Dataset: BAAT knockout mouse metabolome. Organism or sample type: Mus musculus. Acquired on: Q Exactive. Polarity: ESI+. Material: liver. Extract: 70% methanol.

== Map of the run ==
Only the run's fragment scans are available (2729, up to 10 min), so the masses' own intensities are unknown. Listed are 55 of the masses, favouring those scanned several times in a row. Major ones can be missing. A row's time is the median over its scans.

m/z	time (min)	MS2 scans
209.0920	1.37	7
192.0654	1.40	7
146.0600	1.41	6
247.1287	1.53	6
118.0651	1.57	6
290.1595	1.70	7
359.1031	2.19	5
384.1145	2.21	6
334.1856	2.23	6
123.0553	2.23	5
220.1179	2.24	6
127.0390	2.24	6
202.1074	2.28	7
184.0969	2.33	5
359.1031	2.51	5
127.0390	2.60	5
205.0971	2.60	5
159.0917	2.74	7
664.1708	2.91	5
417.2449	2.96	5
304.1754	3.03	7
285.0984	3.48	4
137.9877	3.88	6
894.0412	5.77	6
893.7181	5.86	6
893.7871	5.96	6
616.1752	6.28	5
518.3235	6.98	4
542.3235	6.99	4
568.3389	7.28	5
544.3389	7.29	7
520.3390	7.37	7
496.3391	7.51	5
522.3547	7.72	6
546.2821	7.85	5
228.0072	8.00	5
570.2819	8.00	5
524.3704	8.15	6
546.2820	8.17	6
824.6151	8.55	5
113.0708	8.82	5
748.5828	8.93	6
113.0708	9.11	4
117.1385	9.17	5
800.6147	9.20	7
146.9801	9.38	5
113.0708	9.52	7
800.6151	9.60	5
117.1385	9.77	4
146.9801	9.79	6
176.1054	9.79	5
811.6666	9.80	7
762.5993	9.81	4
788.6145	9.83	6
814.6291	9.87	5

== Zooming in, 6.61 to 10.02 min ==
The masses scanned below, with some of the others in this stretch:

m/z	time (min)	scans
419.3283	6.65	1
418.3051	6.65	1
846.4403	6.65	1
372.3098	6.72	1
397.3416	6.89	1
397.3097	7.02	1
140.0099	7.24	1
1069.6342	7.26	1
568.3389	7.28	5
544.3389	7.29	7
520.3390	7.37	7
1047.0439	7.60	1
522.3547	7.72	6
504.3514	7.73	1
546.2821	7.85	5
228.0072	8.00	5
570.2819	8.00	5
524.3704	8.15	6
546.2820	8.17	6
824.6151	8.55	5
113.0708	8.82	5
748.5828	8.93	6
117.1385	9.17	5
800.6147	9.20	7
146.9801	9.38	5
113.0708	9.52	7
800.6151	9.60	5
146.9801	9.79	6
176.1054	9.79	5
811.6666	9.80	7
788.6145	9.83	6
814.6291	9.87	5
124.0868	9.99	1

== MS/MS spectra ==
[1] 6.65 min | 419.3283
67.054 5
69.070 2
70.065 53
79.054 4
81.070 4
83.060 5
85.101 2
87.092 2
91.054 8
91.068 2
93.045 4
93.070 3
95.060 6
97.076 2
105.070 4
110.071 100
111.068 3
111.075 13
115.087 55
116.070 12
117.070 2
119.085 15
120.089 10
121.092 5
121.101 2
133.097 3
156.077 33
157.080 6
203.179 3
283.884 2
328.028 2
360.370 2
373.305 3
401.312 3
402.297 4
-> Likely formula C25H42N2O3 ([M+H]+, ion C25H43N2O3+).

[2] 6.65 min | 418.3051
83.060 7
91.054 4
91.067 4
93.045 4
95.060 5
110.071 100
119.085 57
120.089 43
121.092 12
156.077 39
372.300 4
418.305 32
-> Tentatively the lipid FA 18:2 amide of histidine (C24H39N3O3, [M+H]+). (p = 0.52).
Peaks: m/z 83.060 C4H7N2+ | m/z 93.045 C5H5N2+ | m/z 95.060 C5H7N2+ | m/z 110.071 C5H8N3+ | m/z 119.085 C9H11+ | m/z 156.077 C6H10N3O2+ | m/z 418.305 C24H40N3O3+ precursor

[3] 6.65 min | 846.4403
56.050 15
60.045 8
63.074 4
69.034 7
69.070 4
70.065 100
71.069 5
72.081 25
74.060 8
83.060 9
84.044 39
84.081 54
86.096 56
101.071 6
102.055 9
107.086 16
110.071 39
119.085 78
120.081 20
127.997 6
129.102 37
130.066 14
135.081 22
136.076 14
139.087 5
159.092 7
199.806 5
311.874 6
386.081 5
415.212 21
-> Ion formula probably C48H64NO12+. This ion alone may not settle the call. (p = 0.63).
Peaks: m/z 56.050 C3H6N+ | m/z 60.045 C2H6NO+ | m/z 69.034 C4H5O+ | m/z 70.065 C4H8N+ | m/z 72.081 C4H10N+ | m/z 74.060 C3H8NO+ | m/z 84.044 C4H6NO+ | m/z 84.081 C5H10N+ | m/z 86.096 C5H12N+ | m/z 102.055 C4H8NO2+ | m/z 107.086 C8H11+ | m/z 119.085 C9H11+ | m/z 127.997 C4H2NO4+ | m/z 130.066 C9H8N+ | m/z 135.081 C9H11O+ | m/z 136.076 C8H10NO+ | m/z 415.212 C24H31O6+

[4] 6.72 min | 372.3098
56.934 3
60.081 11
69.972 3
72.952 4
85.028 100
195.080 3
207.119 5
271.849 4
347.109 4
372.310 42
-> Ion formula probably C21H42NO4+. (p = 0.85). Class: Fatty Acyls.
Peaks: m/z 60.081 C3H10N+ | m/z 85.028 C4H5O2+ | m/z 372.310 C21H42NO4+ precursor

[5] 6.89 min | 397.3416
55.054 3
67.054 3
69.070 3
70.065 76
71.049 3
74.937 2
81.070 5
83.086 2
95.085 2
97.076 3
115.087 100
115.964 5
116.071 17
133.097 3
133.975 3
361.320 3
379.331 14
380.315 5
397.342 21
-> Likely formula C23H44N2O3 ([M+H]+, ion C23H45N2O3+). (p = 0.97). Class: Carboxylic acids and derivatives.
Peaks: m/z 70.065 C4H8N+ | m/z 81.070 C6H9+ | m/z 115.087 C5H11N2O+ | m/z 116.071 C5H10NO2+ | m/z 379.331 C23H43N2O2+ loss of H2O | m/z 380.315 C23H42NO3+ loss of NH3 | m/z 397.342 C23H45N2O3+ precursor

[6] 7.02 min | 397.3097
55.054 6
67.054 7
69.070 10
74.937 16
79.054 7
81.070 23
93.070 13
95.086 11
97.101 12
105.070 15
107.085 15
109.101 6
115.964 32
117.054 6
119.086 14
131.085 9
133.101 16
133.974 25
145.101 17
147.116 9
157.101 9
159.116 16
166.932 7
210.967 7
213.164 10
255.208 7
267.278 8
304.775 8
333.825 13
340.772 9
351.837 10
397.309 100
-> Ion formula probably C27H41O2+. (p = 0.67).
Peaks: m/z 55.054 C4H7+ | m/z 67.054 C5H7+ | m/z 69.070 C5H9+ | m/z 79.054 C6H7+ | m/z 81.070 C6H9+ | m/z 93.070 C7H9+ | m/z 95.086 C7H11+ | m/z 97.101 C7H13+ | m/z 105.070 C8H9+ | m/z 107.085 C8H11+ | m/z 109.101 C8H13+ | m/z 119.086 C9H11+ | m/z 131.085 C10H11+ | m/z 133.101 C10H13+ | m/z 145.101 C11H13+ | m/z 147.116 C11H15+ | m/z 157.101 C12H13+ | m/z 159.116 C12H15+ | m/z 213.164 C16H21+ loss of C11H20O2 | m/z 397.309 C27H41O2+ precursor

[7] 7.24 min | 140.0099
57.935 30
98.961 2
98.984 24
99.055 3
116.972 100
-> Reads as inorganic or metal-containing ion. (p = 0.80)

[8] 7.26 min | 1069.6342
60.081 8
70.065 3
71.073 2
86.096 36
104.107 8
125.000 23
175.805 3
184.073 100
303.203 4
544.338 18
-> Small ions: 104.107 C5H14NO+, 86.096 C5H12N+, 60.081 C3H10N+. No confident formula. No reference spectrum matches.

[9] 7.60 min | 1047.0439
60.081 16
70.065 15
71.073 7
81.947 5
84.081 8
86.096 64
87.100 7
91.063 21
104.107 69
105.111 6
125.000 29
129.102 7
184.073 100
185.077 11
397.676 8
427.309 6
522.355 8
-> Small ions: 104.107 C5H14NO+, 86.096 C5H12N+, 84.081 C5H10N+, 70.065 C4H8N+, 60.081 C3H10N+. No confident formula. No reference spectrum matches.

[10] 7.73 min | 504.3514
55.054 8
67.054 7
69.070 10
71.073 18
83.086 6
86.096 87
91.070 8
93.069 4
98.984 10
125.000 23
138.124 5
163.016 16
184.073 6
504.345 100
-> Small ions: 93.069 C7H9+, 86.096 C5H12N+, 83.086 C6H11+, 69.070 C5H9+, 67.054 C5H7+, 55.054 C4H7+. No confident formula. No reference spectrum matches.

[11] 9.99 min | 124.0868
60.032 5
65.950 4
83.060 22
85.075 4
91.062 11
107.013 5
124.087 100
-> Composition C6H10N3+; not identified further.

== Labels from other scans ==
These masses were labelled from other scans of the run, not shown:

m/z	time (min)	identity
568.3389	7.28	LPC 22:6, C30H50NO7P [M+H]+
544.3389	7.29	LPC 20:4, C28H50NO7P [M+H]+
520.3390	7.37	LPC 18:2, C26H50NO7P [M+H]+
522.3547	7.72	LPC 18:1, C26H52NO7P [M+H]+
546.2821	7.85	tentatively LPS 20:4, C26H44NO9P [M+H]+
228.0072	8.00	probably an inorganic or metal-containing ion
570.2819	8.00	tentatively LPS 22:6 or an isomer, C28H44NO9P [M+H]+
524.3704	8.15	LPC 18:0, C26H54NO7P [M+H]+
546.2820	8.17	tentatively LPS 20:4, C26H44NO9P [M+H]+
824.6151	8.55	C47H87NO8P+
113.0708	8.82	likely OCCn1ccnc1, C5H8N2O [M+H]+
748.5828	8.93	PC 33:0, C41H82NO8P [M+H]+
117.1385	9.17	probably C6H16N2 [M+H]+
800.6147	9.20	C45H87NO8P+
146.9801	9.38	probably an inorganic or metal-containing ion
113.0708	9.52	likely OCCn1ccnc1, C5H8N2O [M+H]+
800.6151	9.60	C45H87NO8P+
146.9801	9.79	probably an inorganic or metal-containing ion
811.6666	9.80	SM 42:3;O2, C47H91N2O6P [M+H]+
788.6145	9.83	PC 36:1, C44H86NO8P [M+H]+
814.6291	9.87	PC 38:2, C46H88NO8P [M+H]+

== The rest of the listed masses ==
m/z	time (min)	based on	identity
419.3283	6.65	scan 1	probably C25H42N2O3 [M+H]+
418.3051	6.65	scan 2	tentatively FA 18:2 amide of histidine, C24H39N3O3 [M+H]+
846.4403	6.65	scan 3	tentatively C48H64NO12+
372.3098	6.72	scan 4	tentatively C21H42NO4+
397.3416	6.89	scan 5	probably C23H44N2O3 [M+H]+
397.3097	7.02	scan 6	tentatively C27H41O2+
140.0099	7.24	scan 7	probably an inorganic or metal-containing ion
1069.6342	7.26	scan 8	unknown
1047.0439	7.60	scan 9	unknown
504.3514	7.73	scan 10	unknown
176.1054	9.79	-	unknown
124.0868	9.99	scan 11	probably C6H10N3+